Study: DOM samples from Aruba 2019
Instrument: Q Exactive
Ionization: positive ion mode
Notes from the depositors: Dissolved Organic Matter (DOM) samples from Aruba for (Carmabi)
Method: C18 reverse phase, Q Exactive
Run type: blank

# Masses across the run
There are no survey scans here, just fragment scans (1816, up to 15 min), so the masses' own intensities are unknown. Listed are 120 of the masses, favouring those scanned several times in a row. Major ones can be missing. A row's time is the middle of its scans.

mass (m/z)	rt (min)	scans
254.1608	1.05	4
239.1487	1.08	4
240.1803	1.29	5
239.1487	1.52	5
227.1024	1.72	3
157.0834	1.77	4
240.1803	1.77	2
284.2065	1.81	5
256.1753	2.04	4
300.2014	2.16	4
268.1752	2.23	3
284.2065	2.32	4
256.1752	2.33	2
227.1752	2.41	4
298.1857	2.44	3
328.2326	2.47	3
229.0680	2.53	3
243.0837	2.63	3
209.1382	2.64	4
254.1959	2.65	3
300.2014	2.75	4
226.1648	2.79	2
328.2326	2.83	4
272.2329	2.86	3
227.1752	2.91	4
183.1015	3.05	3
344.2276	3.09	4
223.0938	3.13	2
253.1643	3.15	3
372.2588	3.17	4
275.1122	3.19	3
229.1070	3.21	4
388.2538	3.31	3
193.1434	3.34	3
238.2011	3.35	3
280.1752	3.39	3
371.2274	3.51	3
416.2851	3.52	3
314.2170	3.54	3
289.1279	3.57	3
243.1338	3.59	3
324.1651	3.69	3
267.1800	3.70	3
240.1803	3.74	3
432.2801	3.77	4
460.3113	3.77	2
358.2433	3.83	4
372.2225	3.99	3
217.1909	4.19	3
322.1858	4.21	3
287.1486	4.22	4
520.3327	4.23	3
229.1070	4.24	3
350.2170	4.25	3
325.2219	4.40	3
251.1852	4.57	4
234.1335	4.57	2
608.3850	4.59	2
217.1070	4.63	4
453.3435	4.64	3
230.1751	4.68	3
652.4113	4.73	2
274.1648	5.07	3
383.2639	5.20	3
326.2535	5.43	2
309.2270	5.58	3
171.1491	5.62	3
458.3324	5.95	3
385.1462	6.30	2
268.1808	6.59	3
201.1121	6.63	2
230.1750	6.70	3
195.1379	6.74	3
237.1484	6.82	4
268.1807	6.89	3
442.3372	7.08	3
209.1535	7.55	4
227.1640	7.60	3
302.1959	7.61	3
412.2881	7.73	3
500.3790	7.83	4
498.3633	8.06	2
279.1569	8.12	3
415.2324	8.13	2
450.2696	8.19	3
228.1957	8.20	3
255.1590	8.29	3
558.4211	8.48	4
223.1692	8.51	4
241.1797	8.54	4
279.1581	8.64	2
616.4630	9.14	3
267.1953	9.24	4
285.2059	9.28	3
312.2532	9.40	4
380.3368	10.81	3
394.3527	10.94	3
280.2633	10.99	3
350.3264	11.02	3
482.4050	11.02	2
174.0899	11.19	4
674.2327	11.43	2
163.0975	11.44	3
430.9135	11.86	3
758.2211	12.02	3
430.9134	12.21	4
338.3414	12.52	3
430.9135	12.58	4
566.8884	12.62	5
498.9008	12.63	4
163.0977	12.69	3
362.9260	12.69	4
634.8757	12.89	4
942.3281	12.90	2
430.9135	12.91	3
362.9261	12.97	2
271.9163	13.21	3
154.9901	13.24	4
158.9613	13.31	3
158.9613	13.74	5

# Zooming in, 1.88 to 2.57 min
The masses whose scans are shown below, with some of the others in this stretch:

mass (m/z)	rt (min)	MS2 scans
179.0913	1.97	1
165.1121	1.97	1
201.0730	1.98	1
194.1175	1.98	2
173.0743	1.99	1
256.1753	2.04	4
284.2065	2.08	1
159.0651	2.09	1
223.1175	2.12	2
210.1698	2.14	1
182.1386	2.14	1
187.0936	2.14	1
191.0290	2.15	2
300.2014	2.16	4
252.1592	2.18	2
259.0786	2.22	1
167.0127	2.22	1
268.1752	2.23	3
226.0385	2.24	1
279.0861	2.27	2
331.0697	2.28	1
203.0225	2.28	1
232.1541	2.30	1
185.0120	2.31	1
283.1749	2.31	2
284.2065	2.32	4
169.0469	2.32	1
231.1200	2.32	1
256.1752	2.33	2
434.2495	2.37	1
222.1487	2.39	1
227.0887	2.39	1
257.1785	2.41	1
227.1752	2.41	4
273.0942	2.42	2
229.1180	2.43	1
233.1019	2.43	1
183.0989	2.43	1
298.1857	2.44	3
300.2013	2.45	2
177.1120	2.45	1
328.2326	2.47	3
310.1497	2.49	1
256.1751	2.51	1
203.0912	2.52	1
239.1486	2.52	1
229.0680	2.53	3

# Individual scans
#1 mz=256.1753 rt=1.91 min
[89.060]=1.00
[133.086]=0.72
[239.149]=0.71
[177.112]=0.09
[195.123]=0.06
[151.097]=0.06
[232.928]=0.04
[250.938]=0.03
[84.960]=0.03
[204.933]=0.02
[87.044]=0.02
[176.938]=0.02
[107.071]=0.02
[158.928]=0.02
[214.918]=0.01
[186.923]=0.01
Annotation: [M+NH4]+ of C10H22O6: pentaethylene glycol, OCCOCCOCCOCCOCCO.
Chance of each structure for C10H22O6 [M+NH4]+: pentaethylene glycol, OCCOCCOCCOCCOCCO (91%) | not listed (9%)
Peaks: m/z 89.060 C4H9O2+ (*CCOCCO) | m/z 133.086 C6H13O3+ (*CCOCCOCCO) | m/z 151.097 C6H15O4+ (*OCCOCCOCCO) | m/z 177.112 C8H17O4+ (*CCOCCOCCOCCO) | m/z 195.123 C8H19O5+ (*OCCOCCOCCOCCO) | m/z 239.149 C10H23O6+

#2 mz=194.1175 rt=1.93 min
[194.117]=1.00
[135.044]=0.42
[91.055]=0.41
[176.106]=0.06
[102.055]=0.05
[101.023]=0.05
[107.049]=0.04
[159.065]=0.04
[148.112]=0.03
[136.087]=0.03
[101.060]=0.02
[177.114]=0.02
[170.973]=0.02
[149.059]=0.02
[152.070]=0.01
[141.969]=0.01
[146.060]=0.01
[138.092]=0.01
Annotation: Ion formula C11H16NO2+; adduct and structure open.
Chance of each structure for C11H16NO2 [M]+: benzyl-(carboxymethyl)-dimethylazanium, C[N+](C)(CC(=O)O)Cc1ccccc1 (6%) | (4-carboxyphenyl)methyl-trimethylazanium, C[N+](C)(C)Cc1ccc(C(=O)O)cc1 (4%) | not listed (90%)
Peaks: m/z 91.055 C7H7+ | m/z 101.060 C5H9O2+ | m/z 102.055 C4H8NO2+ | m/z 107.049 C7H7O+ | m/z 135.044 C8H7O2+ | m/z 148.112 C10H14N+ | m/z 149.059 C9H9O2+ | m/z 176.106 C11H14NO+ | m/z 194.117 C11H16NO2+ precursor

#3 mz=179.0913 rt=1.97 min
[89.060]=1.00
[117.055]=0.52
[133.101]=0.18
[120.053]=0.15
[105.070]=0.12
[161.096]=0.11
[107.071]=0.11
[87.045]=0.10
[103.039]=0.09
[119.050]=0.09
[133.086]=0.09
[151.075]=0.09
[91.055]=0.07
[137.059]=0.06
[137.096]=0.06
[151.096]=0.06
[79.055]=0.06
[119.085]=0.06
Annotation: Likely formula C7H14O5 ([M+H]+, ion C7H15O5+).
Peaks: m/z 79.055 C6H7+ | m/z 87.045 C4H7O2+ | m/z 89.060 C4H9O2+ | m/z 103.039 C4H7O3+ | m/z 107.071 C4H11O3+ | m/z 117.055 C5H9O3+ | m/z 133.086 C6H13O3+ | m/z 151.096 C6H15O4+

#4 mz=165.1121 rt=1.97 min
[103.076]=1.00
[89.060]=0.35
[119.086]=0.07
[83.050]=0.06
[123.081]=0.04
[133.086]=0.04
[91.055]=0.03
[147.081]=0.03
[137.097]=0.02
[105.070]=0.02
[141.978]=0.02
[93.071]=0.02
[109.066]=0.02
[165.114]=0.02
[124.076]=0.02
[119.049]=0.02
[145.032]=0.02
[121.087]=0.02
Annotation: Likely Triethylene glycol monomethyl ether, COCCOCCOCCO (C7H16O4, [M+H]+).
Chance of each structure for C7H16O4 [M+H]+: Triethylene glycol monomethyl ether, COCCOCCOCCO (73%) | not listed (27%)
Peaks: m/z 83.050 C5H7O+ | m/z 89.060 C4H9O2+ | m/z 103.076 C5H11O2+ (*CCOCCOC) | m/z 165.114 C7H17O4+ precursor

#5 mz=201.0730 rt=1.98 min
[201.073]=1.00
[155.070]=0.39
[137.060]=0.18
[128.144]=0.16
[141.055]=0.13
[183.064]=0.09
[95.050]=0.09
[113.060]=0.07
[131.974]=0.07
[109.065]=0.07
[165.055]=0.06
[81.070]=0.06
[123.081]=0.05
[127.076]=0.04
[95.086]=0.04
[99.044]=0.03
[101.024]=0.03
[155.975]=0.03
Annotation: Appears at about the same time as scan 3, and the two masses fit one molecule, C7H14O5, as [M+H]+ there and [M+Na]+ here. So this ion is probably C7H14NaO5+.

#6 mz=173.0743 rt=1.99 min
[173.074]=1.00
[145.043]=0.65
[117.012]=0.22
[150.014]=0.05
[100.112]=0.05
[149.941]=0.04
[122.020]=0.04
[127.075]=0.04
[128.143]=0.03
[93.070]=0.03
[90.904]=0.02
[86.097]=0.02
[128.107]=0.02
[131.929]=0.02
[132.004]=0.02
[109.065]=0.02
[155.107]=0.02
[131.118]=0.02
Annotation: Likely formula C7H12N2OS ([M+H]+, ion C7H13N2OS+). A better scan would help confirm this.
Peaks: m/z 93.070 C7H9+ | m/z 117.012 C3H5N2OS+ | m/z 145.043 C5H9N2OS+ | m/z 173.074 C7H13N2OS+ precursor

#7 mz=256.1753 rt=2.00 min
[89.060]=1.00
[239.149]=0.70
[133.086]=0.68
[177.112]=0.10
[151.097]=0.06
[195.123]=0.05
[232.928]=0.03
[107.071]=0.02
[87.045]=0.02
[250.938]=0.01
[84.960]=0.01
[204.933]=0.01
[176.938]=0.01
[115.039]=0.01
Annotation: [M+NH4]+ of C10H22O6: pentaethylene glycol, OCCOCCOCCOCCOCCO.
Chance of each structure for C10H22O6 [M+NH4]+: pentaethylene glycol, OCCOCCOCCOCCOCCO (91%) | not listed (9%)
Peaks: m/z 89.060 C4H9O2+ (*CCOCCO) | m/z 133.086 C6H13O3+ (*CCOCCOCCO) | m/z 151.097 C6H15O4+ (*OCCOCCOCCO) | m/z 177.112 C8H17O4+ (*CCOCCOCCOCCO) | m/z 195.123 C8H19O5+ (*OCCOCCOCCOCCO) | m/z 239.149 C10H23O6+

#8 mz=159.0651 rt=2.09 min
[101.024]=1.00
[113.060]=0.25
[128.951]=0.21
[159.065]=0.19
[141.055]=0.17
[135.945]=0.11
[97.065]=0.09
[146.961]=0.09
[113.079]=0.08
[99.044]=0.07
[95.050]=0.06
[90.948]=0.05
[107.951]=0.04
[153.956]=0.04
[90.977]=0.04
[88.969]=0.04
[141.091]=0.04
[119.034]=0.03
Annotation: Likely formula C7H10O4 ([M+H]+, ion C7H11O4+).
Chance of each structure for C7H10O4 [M+H]+: 2,2-dimethyl-1,3-dioxepane-4,7-dione, CC1(C)OC(=O)CCC(=O)O1 (11%) | 4-oxo-4-prop-2-enoxybutanoic acid, C=CCOC(=O)CCC(=O)O (5%) | 2-ethyl-1,3-dioxepane-4,7-dione, CCC1OC(=O)CCC(=O)O1 (4%) | not listed (80%)
Peaks: m/z 95.050 C6H7O+ | m/z 97.065 C6H9O+ | m/z 99.044 C5H7O2+ | m/z 101.024 C4H5O3+ | m/z 113.060 C6H9O2+ | m/z 141.055 C7H9O3+ | m/z 159.065 C7H11O4+ precursor

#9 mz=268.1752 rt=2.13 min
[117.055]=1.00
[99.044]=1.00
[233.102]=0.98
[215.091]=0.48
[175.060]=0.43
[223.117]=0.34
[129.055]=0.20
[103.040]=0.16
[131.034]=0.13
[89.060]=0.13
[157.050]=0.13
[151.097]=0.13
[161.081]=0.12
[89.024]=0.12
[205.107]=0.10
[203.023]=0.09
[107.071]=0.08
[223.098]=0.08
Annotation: Best ion formula, uncertain: C11H26NO6+. The call may need more than this one scan.
Chance of each structure for C11H22O6 [M+NH4]+: methyl 2-[2-[2-(2-ethoxyethoxy)ethoxy]ethoxy]acetate, CCOCCOCCOCCOCC(=O)OC (18%) | 2-[2-(2-ethoxyethoxy)ethoxy]ethyl 2-methoxyacetate, CCOCCOCCOCCOC(=O)COC (6%) | not listed (76%)
Peaks: m/z 89.024 C3H5O3+ | m/z 89.060 C4H9O2+ | m/z 99.044 C5H7O2+ | m/z 103.040 C4H7O3+ | m/z 107.071 C4H11O3+ | m/z 117.055 C5H9O3+ | m/z 129.055 C6H9O3+ | m/z 131.034 C5H7O4+ | m/z 151.097 C6H15O4+ | m/z 205.107 C9H17O5+ | m/z 223.117 C9H19O6+

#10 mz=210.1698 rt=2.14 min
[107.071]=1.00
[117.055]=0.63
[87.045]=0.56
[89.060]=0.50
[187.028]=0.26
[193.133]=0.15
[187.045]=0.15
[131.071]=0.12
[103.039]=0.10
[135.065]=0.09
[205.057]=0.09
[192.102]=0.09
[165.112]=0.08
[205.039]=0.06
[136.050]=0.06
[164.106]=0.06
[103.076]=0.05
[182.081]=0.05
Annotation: Best ion formula, uncertain: C9H24NO4+.
Peaks: m/z 87.045 C4H7O2+ | m/z 89.060 C4H9O2+ | m/z 103.039 C4H7O3+ | m/z 103.076 C5H11O2+ | m/z 107.071 C4H11O3+ | m/z 165.112 C7H17O4+

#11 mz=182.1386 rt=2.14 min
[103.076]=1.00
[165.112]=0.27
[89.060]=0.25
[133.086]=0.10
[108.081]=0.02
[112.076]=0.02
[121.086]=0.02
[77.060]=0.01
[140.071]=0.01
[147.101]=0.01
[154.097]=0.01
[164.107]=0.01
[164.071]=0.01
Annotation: Likely Triethylene glycol monomethyl ether, COCCOCCOCCO (C7H16O4, [M+NH4]+). Likely class: Organooxygen compounds.
Chance of each structure for C7H16O4 [M+NH4]+: Triethylene glycol monomethyl ether, COCCOCCOCCO (80%) | not listed (20%)
Peaks: m/z 89.060 C4H9O2+ | m/z 103.076 C5H11O2+ (*CCOCCOC) | m/z 133.086 C6H13O3+ | m/z 165.112 C7H17O4+

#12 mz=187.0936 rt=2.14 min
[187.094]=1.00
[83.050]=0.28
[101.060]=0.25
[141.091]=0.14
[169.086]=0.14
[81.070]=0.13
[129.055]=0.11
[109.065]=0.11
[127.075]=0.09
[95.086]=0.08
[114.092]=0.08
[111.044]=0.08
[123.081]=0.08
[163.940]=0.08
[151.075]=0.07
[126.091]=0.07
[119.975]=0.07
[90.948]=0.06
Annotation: Comes out with scan 11, and together they fit one molecule, C7H16O4, as [M+NH4]+ there and [M+Na]+ here. From this scan alone: Small ions: 129.055 C6H9O3+, 114.092 C6H12NO+, 111.044 C6H7O2+.

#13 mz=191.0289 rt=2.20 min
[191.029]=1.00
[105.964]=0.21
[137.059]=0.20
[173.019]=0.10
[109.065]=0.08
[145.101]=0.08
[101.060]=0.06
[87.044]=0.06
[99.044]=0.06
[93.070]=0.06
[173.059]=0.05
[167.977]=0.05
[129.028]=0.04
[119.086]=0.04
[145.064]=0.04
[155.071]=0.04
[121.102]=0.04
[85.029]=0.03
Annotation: Mass differences fit H2O to 173.019.

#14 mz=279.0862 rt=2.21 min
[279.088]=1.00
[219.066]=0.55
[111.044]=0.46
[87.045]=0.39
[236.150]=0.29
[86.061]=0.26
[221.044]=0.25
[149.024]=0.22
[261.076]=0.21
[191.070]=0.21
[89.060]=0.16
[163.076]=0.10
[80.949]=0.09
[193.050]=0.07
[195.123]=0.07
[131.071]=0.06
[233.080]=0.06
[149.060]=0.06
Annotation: Likely formula C14H14O6 ([M+H]+, ion C14H15O6+).
Peaks: m/z 87.045 C4H7O2+ | m/z 89.060 C4H9O2+ | m/z 111.044 C6H7O2+ | m/z 131.071 C6H11O3+ | m/z 149.024 C8H5O3+ | m/z 149.060 C9H9O2+ | m/z 163.076 C10H11O2+ | m/z 191.070 C11H11O3+ | m/z 193.050 C10H9O4+ | m/z 219.066 C12H11O4+ | m/z 221.044 C11H9O5+ | m/z 261.076 C14H13O5+ | m/z 279.088 C14H15O6+ precursor

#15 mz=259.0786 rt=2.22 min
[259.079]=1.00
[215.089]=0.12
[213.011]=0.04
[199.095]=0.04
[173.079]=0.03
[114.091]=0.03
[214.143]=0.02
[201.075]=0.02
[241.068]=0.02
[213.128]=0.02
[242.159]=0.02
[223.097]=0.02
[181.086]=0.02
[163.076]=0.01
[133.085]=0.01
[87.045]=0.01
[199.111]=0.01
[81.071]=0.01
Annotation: Best ion formula, uncertain: C9H16NaO7+.
Peaks: m/z 81.071 C6H9+ | m/z 87.045 C4H7O2+ | m/z 133.085 C6H13O3+ | m/z 173.079 C6H14NaO4+ | m/z 215.089 C8H16NaO5+ | m/z 241.068 C9H14NaO6+ | m/z 259.079 C9H16NaO7+ precursor

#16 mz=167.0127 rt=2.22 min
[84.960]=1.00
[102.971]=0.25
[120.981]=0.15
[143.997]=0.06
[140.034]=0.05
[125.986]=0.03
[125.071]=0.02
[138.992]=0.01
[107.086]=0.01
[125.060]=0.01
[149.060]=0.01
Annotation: Likely inorganic or metal-containing ion.

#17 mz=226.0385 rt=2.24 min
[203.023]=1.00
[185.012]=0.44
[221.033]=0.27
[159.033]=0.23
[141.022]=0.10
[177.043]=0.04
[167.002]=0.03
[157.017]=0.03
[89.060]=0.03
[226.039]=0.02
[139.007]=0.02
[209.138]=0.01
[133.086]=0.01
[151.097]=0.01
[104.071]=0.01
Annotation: Likely calcium adduct ion: CaC8H12NO4+.

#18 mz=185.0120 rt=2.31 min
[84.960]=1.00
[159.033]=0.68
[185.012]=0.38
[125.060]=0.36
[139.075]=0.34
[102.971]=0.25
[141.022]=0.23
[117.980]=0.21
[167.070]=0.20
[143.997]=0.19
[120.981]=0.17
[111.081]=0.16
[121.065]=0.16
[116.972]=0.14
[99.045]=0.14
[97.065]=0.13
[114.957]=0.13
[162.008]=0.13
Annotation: Mass differences fit CO2 to 141.022.

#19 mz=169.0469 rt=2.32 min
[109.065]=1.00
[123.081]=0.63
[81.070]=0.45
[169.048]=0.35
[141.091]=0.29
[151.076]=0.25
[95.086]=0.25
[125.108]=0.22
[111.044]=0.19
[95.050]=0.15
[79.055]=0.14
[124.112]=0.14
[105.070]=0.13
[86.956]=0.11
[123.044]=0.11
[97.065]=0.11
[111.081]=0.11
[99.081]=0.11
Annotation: Best ion formula, uncertain: C6H10NaO4+. The call may need more than this one scan. Much of the strong signal is not assigned to this ion.

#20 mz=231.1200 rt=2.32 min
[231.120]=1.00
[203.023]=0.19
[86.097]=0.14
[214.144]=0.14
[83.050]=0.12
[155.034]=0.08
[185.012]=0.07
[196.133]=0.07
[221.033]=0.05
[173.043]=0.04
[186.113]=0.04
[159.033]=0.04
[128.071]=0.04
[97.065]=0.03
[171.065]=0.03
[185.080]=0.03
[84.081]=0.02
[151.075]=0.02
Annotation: No confident match or formula.

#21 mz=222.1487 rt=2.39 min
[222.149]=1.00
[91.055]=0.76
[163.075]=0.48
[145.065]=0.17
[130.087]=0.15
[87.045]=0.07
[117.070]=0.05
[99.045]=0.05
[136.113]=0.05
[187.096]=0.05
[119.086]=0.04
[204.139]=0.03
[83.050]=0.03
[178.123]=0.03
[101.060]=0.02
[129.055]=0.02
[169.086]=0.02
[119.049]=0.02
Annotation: Ion formula C13H20NO2+; adduct and structure open.
Peaks: m/z 87.045 C4H7O2+ | m/z 91.055 C7H7+ | m/z 99.045 C5H7O2+ | m/z 117.070 C9H9+ | m/z 119.086 C9H11+ | m/z 130.087 C6H12NO2+ | m/z 136.113 C9H14N+ | m/z 145.065 C10H9O+ | m/z 163.075 C10H11O2+ | m/z 204.139 C13H18NO+ | m/z 222.149 C13H20NO2+ precursor

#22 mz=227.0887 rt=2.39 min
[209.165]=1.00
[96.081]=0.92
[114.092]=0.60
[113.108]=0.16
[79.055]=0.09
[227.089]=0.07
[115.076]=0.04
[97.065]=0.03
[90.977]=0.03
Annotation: Unassigned.

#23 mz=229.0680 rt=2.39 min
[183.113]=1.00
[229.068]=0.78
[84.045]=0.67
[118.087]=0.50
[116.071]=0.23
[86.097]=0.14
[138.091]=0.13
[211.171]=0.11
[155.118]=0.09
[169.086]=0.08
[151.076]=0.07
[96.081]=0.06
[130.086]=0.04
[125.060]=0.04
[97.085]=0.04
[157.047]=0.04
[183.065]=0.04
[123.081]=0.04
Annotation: Unknown.

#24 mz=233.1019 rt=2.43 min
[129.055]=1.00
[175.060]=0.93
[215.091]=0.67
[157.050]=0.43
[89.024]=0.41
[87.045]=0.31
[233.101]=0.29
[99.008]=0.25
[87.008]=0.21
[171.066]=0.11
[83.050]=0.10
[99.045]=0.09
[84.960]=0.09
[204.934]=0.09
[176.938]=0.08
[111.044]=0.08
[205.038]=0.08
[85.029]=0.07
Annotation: Likely formula C10H16O6 ([M+H]+, ion C10H17O6+).
Peaks: m/z 83.050 C5H7O+ | m/z 85.029 C4H5O2+ | m/z 87.008 C3H3O3+ | m/z 87.045 C4H7O2+ | m/z 89.024 C3H5O3+ | m/z 99.008 C4H3O3+ | m/z 99.045 C5H7O2+ | m/z 111.044 C6H7O2+ | m/z 129.055 C6H9O3+ | m/z 157.050 C7H9O4+ | m/z 171.066 C8H11O4+ | m/z 175.060 C7H11O5+ | m/z 215.091 C10H15O5+ | m/z 233.101 C10H17O6+ precursor

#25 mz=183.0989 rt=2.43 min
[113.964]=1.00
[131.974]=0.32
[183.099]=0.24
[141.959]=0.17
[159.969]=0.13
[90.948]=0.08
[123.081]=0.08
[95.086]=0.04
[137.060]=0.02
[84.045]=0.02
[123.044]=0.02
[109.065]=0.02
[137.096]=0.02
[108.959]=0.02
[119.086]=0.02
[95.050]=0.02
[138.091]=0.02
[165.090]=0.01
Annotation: Best ion formula, uncertain: C6H11N6O+. The call may need more than this one scan. Much of the strong signal is not assigned to this ion.

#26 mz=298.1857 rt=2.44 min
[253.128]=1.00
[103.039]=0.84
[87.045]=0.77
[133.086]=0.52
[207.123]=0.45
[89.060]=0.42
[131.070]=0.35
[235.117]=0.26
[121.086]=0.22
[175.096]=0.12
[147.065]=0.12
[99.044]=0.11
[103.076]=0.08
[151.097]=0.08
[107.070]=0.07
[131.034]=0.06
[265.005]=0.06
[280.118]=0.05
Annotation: Likely formula C12H24O7 ([M+NH4]+, ion C12H28NO7+). Likely class: Carboxylic acids and derivatives.
Chance of each structure for C12H24O7 [M+NH4]+: CCOC(=O)COCCOCCOCCOCCO (48%) | not listed (52%)
Peaks: m/z 87.045 C4H7O2+ | m/z 89.060 C4H9O2+ | m/z 99.044 C5H7O2+ | m/z 103.039 C4H7O3+ | m/z 103.076 C5H11O2+ | m/z 107.070 C4H11O3+ | m/z 121.086 C5H13O3+ | m/z 131.034 C5H7O4+ | m/z 131.070 C6H11O3+ | m/z 133.086 C6H13O3+ | m/z 147.065 C6H11O4+ | m/z 151.097 C6H15O4+ | m/z 207.123 C9H19O5+ | m/z 253.128 C10H21O7+

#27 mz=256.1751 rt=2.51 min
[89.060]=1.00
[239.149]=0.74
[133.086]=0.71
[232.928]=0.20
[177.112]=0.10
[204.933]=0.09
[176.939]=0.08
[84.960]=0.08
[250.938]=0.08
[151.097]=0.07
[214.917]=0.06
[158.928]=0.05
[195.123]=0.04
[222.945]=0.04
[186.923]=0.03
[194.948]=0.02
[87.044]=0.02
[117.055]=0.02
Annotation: Likely pentaethylene glycol, OCCOCCOCCOCCOCCO (C10H22O6, [M+NH4]+).
Chance of each structure for C10H22O6 [M+NH4]+: pentaethylene glycol, OCCOCCOCCOCCOCCO (89%) | not listed (11%)
Peaks: m/z 89.060 C4H9O2+ (*CCOCCO) | m/z 133.086 C6H13O3+ (*CCOCCOCCO) | m/z 151.097 C6H15O4+ (*OCCOCCOCCO) | m/z 177.112 C8H17O4+ (*CCOCCOCCOCCO) | m/z 195.123 C8H19O5+ (*OCCOCCOCCOCCO) | m/z 239.149 C10H23O6+

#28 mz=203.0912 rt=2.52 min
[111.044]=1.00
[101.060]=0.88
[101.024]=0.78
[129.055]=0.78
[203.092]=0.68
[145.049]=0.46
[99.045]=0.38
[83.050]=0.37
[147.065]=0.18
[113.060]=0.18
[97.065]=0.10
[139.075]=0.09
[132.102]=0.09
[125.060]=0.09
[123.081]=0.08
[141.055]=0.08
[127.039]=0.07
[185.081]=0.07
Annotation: Ion formula C9H15O5+; adduct and structure open.
Peaks: m/z 83.050 C5H7O+ | m/z 97.065 C6H9O+ | m/z 99.045 C5H7O2+ | m/z 101.024 C4H5O3+ | m/z 101.060 C5H9O2+ | m/z 111.044 C6H7O2+ | m/z 113.060 C6H9O2+ | m/z 123.081 C8H11O+ | m/z 125.060 C7H9O2+ | m/z 127.039 C6H7O3+ | m/z 129.055 C6H9O3+ | m/z 139.075 C8H11O2+ | m/z 141.055 C7H9O3+ | m/z 145.049 C6H9O4+ | m/z 147.065 C6H11O4+ | m/z 185.081 C9H13O4+ | m/z 203.092 C9H15O5+ precursor

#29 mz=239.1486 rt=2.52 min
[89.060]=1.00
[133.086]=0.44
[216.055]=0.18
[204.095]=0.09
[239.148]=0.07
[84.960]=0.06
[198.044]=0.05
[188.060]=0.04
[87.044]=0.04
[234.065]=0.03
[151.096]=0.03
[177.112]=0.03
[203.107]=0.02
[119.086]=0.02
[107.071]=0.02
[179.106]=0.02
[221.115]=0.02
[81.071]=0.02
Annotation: Appears at about the same time as scan 27, and the two masses fit one molecule, C10H22O6, as [M+NH4]+ there and [M+H]+ here. So this ion is probably C10H23O6+.
Peaks: m/z 89.060 C4H9O2+ | m/z 133.086 C6H13O3+ | m/z 239.148 C10H23O6+ precursor

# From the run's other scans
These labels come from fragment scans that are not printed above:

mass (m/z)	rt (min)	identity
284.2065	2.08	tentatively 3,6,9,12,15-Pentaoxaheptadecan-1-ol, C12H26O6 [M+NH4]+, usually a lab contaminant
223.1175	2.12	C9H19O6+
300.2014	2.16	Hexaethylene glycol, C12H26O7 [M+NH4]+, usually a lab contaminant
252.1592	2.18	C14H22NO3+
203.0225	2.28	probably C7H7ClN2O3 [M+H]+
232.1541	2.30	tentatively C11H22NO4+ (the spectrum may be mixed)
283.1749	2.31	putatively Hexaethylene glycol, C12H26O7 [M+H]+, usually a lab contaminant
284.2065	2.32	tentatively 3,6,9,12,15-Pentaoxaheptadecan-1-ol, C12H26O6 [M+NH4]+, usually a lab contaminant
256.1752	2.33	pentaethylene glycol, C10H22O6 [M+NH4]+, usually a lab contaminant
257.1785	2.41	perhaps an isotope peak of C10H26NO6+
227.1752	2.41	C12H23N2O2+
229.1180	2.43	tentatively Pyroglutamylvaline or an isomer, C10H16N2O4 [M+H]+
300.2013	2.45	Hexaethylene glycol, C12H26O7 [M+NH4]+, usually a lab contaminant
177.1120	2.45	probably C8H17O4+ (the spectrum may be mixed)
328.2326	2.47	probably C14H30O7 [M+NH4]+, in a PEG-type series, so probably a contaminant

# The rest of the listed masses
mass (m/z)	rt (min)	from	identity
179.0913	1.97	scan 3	probably C7H14O5 [M+H]+
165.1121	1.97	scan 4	likely Triethylene glycol monomethyl ether, C7H16O4 [M+H]+, usually a lab contaminant
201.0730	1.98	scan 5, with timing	probably [M+Na]+ of the molecule that gives 179.0913 (C7H14O5)
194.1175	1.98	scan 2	C11H16NO2+
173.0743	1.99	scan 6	probably C7H12N2OS [M+H]+
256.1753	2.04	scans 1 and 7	pentaethylene glycol, C10H22O6 [M+NH4]+, usually a lab contaminant
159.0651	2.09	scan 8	probably C7H10O4 [M+H]+
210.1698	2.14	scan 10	tentatively C9H24NO4+
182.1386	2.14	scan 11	likely Triethylene glycol monomethyl ether, C7H16O4 [M+NH4]+, usually a lab contaminant
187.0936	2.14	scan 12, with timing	probably [M+Na]+ of the molecule that gives 182.1386 (likely Triethylene glycol monomethyl ether), usually a lab contaminant
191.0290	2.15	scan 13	no label
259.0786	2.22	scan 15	tentatively C9H16NaO7+
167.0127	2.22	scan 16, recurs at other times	probably an inorganic or metal-containing ion (perhaps background, or a peak's tail)
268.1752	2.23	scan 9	tentatively C11H26NO6+
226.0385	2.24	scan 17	probably a calcium adduct ion
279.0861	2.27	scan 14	probably C14H14O6 [M+H]+
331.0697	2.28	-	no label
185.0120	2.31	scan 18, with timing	probably [M+H-H2O]+ of the molecule that gives 203.0225 (C7H7ClN2O3)
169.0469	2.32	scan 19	tentatively C6H10NaO4+ (the spectrum may be mixed)
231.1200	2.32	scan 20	no label
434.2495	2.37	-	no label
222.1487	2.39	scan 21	C13H20NO2+
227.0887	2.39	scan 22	no label
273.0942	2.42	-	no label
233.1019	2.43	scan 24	probably C10H16O6 [M+H]+
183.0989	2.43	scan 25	tentatively C6H11N6O+ (the spectrum may be mixed)
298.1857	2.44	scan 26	probably C12H24O7 [M+NH4]+
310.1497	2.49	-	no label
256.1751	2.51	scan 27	likely pentaethylene glycol, C10H22O6 [M+NH4]+, usually a lab contaminant
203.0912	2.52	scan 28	C9H15O5+
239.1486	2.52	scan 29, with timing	probably [M+H]+ of the molecule that gives 256.1751 (likely pentaethylene glycol), usually a lab contaminant
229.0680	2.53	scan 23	no label

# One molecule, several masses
- At 1.97 min, 2 masses probably come from one molecule, C7H14O5: 179.0913 [M+H]+ and 201.0730 [M+Na]+.
- At 2.14 min, 2 masses probably come from one molecule, likely Triethylene glycol monomethyl ether (C7H16O4), usually a lab contaminant: 182.1386 [M+NH4]+ and 187.0936 [M+Na]+.
- At 2.28 min, 2 masses probably come from one molecule, C7H7ClN2O3: 203.0225 [M+H]+ and 185.0120 [M+H-H2O]+.
- At 2.51 min, 2 masses probably come from one molecule, likely pentaethylene glycol (C10H22O6), usually a lab contaminant: 256.1751 [M+NH4]+ and 239.1486 [M+H]+.